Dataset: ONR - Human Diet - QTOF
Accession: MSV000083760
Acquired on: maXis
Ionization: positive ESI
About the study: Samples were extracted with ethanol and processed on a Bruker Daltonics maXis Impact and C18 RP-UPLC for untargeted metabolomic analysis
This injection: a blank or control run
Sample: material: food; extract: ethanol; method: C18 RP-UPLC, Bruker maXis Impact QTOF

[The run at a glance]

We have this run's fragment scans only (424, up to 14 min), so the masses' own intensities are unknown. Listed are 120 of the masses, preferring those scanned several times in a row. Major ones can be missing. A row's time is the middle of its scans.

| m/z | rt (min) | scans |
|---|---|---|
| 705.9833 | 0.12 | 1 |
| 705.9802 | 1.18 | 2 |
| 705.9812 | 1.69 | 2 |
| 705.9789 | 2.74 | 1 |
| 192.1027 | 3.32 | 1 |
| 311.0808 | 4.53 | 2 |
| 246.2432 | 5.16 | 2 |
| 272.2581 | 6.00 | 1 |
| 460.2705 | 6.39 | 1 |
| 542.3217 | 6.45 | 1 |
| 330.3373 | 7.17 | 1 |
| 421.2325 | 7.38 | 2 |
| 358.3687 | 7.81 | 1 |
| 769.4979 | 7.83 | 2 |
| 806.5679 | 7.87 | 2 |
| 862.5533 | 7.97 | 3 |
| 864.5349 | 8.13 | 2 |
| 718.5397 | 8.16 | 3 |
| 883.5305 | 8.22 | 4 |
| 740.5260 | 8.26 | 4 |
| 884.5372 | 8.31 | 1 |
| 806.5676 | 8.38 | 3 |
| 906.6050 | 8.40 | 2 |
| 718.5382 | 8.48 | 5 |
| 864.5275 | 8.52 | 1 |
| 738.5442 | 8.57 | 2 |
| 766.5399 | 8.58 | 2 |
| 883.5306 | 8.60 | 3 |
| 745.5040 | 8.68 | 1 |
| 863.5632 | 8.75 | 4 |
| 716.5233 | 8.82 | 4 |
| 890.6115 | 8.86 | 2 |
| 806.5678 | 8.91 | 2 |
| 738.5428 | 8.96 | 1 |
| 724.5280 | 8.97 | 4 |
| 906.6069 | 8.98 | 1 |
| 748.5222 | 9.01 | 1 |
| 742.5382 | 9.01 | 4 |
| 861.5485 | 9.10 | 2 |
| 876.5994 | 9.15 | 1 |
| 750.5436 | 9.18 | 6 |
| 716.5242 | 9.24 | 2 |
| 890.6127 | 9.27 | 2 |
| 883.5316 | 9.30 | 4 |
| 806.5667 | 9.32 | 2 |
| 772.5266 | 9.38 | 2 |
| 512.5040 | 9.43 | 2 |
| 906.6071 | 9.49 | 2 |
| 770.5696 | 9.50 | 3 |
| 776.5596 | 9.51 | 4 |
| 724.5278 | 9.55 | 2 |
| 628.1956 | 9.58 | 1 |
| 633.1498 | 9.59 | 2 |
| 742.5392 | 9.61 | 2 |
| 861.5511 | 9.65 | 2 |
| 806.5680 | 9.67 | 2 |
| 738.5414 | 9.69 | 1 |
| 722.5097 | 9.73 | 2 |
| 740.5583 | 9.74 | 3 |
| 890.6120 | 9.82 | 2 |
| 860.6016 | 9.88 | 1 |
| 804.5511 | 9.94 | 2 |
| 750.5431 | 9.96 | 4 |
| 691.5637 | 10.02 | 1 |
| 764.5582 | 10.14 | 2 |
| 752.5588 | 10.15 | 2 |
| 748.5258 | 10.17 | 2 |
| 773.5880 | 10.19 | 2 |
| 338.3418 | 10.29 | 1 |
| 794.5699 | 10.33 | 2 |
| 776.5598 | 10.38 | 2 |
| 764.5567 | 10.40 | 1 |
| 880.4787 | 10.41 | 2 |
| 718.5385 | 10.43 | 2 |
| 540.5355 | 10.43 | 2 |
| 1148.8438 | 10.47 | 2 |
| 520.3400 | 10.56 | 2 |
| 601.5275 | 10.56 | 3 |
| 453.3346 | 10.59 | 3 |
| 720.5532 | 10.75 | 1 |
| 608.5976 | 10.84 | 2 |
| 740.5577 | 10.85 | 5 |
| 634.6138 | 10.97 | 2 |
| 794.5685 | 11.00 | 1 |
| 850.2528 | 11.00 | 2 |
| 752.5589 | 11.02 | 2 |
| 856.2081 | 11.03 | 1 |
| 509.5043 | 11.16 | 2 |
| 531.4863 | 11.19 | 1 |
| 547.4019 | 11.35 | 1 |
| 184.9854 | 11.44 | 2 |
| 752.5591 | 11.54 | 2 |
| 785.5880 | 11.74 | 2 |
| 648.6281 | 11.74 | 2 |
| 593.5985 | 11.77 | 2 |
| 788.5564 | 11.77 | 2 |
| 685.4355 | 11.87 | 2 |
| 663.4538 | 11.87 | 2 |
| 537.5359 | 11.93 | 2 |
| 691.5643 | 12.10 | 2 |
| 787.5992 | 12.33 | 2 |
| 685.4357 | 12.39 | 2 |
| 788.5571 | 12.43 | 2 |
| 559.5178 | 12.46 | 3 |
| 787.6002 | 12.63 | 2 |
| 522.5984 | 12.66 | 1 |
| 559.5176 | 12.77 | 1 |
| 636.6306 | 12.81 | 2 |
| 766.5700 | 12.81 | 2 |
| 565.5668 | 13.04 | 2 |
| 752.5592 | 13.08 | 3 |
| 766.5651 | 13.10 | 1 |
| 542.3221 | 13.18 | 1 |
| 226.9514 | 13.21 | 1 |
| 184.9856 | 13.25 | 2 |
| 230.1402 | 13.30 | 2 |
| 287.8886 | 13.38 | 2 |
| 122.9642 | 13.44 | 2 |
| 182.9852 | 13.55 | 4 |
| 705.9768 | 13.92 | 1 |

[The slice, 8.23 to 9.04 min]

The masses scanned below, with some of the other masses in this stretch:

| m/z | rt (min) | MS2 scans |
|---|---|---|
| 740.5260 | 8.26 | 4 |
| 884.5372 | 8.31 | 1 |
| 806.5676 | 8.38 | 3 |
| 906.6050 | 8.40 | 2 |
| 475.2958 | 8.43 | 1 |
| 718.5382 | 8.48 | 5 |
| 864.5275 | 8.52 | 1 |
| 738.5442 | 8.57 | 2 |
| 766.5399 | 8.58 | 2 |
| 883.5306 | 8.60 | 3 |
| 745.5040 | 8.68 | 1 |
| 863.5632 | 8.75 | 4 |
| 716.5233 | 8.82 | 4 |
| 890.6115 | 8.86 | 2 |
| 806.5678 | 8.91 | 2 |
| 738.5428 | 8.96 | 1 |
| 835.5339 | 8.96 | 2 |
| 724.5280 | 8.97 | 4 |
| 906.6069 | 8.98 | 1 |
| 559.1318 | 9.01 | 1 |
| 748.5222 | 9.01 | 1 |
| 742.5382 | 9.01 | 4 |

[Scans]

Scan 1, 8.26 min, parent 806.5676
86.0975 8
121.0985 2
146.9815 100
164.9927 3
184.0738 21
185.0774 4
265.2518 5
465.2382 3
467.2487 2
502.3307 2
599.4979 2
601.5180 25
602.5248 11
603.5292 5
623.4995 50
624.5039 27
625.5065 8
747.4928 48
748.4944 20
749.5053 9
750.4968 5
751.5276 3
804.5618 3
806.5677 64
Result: Ion formula probably C44H82NNaO8P+.
Fragment ions:
  747.4928 = C41H73NaO8P+ loss of C3H9N
  265.2518 = C18H33O+
  146.9815 = C2H5NaO4P+

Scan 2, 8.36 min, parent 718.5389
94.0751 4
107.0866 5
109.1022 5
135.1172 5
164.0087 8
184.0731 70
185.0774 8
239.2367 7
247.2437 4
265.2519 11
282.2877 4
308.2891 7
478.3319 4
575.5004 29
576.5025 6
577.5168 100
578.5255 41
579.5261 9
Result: The ion is C39H77NO8P+.

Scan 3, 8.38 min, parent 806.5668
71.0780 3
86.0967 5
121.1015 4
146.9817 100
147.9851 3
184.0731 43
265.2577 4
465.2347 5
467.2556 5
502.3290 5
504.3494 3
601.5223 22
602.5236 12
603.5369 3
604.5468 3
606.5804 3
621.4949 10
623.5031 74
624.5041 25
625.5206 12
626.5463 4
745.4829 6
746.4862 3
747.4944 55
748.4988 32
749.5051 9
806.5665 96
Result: Ion formula probably C44H82NNaO8P+. Likely class: Glycerophospholipids.
Fragment ions:
  806.5665 = C44H82NNaO8P+ precursor
  747.4944 = C41H73NaO8P+ loss of C3H9N
  625.5206 = C41H69O4+
  601.5223 = C42H67NO+•
  502.3290 = C26H49NO6P+
  467.2556 = C25H40O6P+
  146.9817 = C2H5NaO4P+
  121.1015 = C9H13+
  86.0967 = C5H12N+

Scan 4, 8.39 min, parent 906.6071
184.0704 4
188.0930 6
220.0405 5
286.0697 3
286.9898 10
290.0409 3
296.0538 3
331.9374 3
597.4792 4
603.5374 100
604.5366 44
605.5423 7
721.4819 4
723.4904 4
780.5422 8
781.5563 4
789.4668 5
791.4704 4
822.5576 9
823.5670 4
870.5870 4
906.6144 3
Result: Tentatively CCCCCC=CCC=CCCCCCCCC(=O)OC(COC(=O)CCCCCCCCCCCCCCCCC)COP(=O)(O)OCCNCC1(O)OCC(O)C(O)C1O or a related isomer (C47H88NO13P, [M+H]+). Likely class: Glycerophospholipids.
Fragment ions:
  906.6144 = C47H89NO13P+ precursor
  823.5670 = C43H84O12P+ loss of C4H5NO
Possible structures for C47H88NO13P [M+H]+ (probability):
  CCCCCC=CCC=CCCCCCCCC(=O)OC(COC(=O)CCCCCCCCCCCCCCCCC)COP(=O)(O)OCCNCC1(O)OCC(O)C(O)C1O (29%)
  other (71%)

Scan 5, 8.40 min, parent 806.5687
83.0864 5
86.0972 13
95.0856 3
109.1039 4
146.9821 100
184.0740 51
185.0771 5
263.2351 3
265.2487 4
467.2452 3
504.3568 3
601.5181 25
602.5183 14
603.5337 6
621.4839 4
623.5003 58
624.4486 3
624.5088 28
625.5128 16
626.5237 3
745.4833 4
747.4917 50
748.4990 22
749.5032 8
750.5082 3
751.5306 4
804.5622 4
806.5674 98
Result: Ion formula probably C44H82NNaO8P+.
Fragment ions:
  748.4990 = C41H74NaO8P+•
  747.4917 = C41H73NaO8P+ loss of C3H9N
  624.5088 = C35H72NNaO4P+
  146.9821 = C2H5NaO4P+
  86.0972 = C5H12N+
  83.0864 = C6H11+

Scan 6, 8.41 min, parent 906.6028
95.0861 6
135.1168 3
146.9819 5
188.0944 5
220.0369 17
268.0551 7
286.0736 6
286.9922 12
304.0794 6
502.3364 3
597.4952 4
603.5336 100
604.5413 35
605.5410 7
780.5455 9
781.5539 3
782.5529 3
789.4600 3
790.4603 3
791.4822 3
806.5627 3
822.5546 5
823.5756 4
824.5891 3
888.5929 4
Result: Tentatively CCCCCC=CCC=CCCCCCCCC(=O)OC(COC(=O)CCCCCCCCCCCCCCCCC)COP(=O)(O)OCCNCC1(O)OCC(O)C(O)C1O or a related isomer (C47H88NO13P, [M+H]+).
Fragment ions:
  604.5413 = C35H75NO4P+
  603.5336 = C39H71O4+
  304.0794 = C8H19NO9P+
  220.0369 = C7H11NO5P+
  95.0861 = C7H11+
Possible structures for C47H88NO13P [M+H]+ (probability):
  CCCCCC=CCC=CCCCCCCCC(=O)OC(COC(=O)CCCCCCCCCCCCCCCCC)COP(=O)(O)OCCNCC1(O)OCC(O)C(O)C1O (29%)
  other (71%)

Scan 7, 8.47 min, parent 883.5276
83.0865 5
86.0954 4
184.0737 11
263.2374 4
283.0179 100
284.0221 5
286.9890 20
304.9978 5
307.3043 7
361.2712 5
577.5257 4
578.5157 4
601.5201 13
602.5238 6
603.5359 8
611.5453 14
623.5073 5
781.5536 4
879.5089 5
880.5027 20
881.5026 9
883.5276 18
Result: The ion is C45H81NaO13P+.

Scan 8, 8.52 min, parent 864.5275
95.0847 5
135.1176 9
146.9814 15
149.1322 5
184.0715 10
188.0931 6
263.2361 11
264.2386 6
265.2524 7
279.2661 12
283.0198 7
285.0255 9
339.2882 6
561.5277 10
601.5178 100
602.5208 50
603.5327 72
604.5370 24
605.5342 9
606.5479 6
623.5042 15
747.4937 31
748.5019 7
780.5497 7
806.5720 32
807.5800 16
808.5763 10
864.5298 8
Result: Formula: undetermined. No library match.

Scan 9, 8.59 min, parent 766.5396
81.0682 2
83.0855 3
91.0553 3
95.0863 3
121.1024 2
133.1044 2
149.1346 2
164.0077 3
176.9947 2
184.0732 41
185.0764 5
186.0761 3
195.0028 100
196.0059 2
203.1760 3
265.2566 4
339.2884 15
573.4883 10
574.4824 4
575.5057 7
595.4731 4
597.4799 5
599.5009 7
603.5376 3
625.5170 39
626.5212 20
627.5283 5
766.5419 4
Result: The ion is C43H77NO8P+.

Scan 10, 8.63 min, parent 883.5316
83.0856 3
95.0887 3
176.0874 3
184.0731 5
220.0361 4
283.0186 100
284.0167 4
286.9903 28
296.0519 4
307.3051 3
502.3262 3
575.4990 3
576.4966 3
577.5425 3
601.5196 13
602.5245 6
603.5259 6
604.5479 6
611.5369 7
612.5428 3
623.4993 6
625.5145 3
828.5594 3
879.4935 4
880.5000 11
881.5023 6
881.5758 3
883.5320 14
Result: C45H81NaO13P+; most likely C45H81O13P as [M+Na]+. No structure assigned.
Fragment ions:
  883.5320 = C45H81NaO13P+ precursor
  611.5369 = C39H72NaO3+
  601.5196 = C39H69O4+
  283.0186 = C6H13NaO9P+

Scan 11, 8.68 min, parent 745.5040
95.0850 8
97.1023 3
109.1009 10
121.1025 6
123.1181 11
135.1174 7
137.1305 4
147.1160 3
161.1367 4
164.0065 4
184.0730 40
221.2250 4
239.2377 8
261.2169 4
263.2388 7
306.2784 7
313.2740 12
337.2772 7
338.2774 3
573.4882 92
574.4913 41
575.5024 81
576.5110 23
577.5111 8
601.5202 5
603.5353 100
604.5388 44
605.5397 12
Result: Formula: undetermined. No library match.

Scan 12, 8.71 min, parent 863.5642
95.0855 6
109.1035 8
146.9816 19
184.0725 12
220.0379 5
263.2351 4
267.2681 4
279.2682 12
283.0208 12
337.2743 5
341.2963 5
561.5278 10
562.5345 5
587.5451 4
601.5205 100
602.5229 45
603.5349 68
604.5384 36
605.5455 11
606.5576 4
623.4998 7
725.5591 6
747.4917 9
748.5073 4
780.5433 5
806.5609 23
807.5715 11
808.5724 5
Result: C45H84O13P+; most likely C45H83O13P as [M+H]+. No structure assigned. A better scan would help confirm this.
Fragment ions:
  725.5591 = C42H77O9+
  623.4998 = C34H72O7P+
  603.5349 = C39H71O4+
  601.5205 = C39H69O4+
  337.2743 = C21H37O3+
  283.0208 = C8H12O9P+
  279.2682 = C19H35O+
  95.0855 = C7H11+

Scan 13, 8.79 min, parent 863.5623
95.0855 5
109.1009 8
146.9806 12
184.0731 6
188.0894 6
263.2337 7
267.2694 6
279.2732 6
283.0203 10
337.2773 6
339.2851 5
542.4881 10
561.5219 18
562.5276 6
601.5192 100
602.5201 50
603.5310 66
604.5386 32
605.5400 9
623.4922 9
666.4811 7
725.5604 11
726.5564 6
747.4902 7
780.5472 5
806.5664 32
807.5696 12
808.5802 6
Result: Probably PI 36:2, C45H83O13P, as [M+H]+. This ion alone may not settle the call.
Fragment ions:
  601.5192 = C39H69O4+
  267.2694 = C18H35O+
  109.1009 = C8H13+
  95.0855 = C7H11+

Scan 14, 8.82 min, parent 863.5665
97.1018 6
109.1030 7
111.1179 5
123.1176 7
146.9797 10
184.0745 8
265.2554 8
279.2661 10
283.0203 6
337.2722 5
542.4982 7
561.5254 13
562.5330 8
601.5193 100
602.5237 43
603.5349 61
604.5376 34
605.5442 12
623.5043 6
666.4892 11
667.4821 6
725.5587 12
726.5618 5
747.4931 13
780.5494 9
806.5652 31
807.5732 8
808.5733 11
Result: Probably PI 36:2, C45H83O13P, as [M+H]+. This ion alone may not settle the call.
Fragment ions:
  807.5732 = C43H84O11P+ loss of C2O2
  725.5587 = C42H77O9+
  603.5349 = C39H71O4+
  601.5193 = C39H69O4+
  561.5254 = C37H69O3+
  123.1176 = C9H15+
  111.1179 = C8H15+
  97.1018 = C7H13+

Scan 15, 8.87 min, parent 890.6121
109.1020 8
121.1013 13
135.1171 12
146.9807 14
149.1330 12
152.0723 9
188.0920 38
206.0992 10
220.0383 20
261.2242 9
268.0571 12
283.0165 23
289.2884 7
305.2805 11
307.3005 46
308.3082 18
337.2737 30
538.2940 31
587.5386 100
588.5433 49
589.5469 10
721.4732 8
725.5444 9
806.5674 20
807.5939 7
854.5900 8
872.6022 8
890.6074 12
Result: C47H89NO12P+; most likely C47H88NO12P as [M+H]+. No structure assigned. Likely class: Glycerophospholipids.
Fragment ions:
  890.6074 = C47H89NO12P+ precursor
  872.6022 = C47H87NO11P+ loss of H2O
  854.5900 = C47H85NO10P+ loss of 2 H2O
  587.5386 = C39H71O3+
  337.2737 = C21H37O3+
  307.3005 = C21H39O+
  289.2884 = C21H37+
  283.0165 = C15H8O4P+
  268.0571 = C12H12O7+•
  188.0920 = C8H14NO4+
  149.1330 = C11H17+
  146.9807 = C3HNO6+•
  135.1171 = C10H15+
  121.1013 = C9H13+
  109.1020 = C8H13+
Possible structures for C47H88NO12P [M+H]+ (probability):
  CCCCCC=CCC=CCCCCCCCC(=O)OC(COCCCCCCCCC=CCCCCCCCC)COP(=O)(O)OCCNCC1(O)OCC(O)C(O)C1O (in silico) (13%)
  other (87%)

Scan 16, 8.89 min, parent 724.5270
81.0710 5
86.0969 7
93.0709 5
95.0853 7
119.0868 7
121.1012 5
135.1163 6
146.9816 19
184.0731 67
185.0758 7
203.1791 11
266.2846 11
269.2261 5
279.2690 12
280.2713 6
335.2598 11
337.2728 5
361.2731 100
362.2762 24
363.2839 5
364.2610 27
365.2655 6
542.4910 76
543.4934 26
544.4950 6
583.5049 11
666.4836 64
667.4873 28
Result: The ion is C41H75NO7P+.
Fragment ions:
  666.4836 = C38H69NO6P+ loss of C3H6O
  364.2610 = C18H39NO4P+
  361.2731 = C23H37O3+
  337.2728 = C21H37O3+
  279.2690 = C19H35O+
  269.2261 = C20H29+
  266.2846 = C18H36N+
  203.1791 = C15H23+
  135.1163 = C10H15+
  121.1012 = C9H13+
  95.0853 = C7H11+
  93.0709 = C7H9+
  86.0969 = C5H12N+

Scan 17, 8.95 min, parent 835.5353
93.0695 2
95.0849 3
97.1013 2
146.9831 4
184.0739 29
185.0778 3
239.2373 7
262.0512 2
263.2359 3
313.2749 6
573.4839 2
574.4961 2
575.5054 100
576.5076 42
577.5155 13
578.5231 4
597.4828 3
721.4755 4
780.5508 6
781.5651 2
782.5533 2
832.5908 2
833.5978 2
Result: Tentatively the lipid PI 34:2 (C43H79O13P, [M+H]+).
Fragment ions:
  575.5054 = C37H67O4+
  313.2749 = C19H37O3+
  239.2373 = C16H31O+

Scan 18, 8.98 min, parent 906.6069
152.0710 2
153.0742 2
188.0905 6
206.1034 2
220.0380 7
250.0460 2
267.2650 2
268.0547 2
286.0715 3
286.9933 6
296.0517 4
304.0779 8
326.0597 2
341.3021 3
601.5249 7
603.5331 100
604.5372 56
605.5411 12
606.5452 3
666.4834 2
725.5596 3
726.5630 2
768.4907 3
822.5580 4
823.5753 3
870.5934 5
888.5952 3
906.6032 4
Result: The ion is C47H89NO13P+.
Fragment ions:
  906.6032 = C47H89NO13P+ precursor
  603.5331 = C39H71O4+
  220.0380 = C7H11NO5P+

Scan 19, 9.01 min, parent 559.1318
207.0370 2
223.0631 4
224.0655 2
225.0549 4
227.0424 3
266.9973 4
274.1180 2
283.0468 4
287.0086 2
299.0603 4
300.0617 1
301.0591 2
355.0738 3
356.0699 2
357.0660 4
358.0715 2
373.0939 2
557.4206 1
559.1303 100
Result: Likely siloxane background ion. A better scan would help confirm this.

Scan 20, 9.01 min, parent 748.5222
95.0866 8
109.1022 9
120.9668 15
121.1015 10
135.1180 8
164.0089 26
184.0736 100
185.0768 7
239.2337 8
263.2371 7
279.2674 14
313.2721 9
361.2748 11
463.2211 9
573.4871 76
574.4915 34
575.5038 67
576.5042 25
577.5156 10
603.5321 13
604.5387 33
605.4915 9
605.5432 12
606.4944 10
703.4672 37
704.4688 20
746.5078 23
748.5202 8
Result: Formula: undetermined. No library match.

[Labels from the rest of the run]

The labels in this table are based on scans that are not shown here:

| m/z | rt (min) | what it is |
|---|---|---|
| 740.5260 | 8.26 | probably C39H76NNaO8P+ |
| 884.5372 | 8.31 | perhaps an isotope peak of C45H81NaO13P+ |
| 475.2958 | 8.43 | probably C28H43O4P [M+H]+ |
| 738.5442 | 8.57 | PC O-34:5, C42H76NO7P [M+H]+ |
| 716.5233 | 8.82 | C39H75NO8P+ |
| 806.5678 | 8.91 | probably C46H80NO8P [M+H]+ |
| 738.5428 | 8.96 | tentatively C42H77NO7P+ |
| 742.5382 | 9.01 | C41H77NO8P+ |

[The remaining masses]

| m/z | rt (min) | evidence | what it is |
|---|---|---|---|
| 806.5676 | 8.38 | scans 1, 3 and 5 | tentatively C44H82NNaO8P+ |
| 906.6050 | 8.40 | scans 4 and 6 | tentatively CCCCCC=CCC=CCCCCCCCC(=O)OC(COC(=O)CCCCCCCCCCCCCCCCC)COP(=O)(O)OCCNCC1(O)OCC(O)C(O)C1O or an isomer, C47H88NO13P [M+H]+ |
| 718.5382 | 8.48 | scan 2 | probably C39H77NO8P+ |
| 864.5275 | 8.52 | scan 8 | no label |
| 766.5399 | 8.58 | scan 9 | probably C43H77NO8P+ |
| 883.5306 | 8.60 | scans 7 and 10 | probably C45H81O13P [M+Na]+ |
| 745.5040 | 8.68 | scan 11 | no label |
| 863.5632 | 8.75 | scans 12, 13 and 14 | likely PI 36:2, C45H83O13P [M+H]+ |
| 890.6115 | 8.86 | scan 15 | probably C47H88NO12P [M+H]+ |
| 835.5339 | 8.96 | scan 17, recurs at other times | tentatively PI 34:2, C43H79O13P [M+H]+ (perhaps background, or a peak's tail) |
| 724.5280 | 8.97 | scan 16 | C41H75NO7P+ |
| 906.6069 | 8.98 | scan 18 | C47H89NO13P+ |
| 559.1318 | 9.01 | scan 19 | probably a siloxane background ion |
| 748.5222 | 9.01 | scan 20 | no label |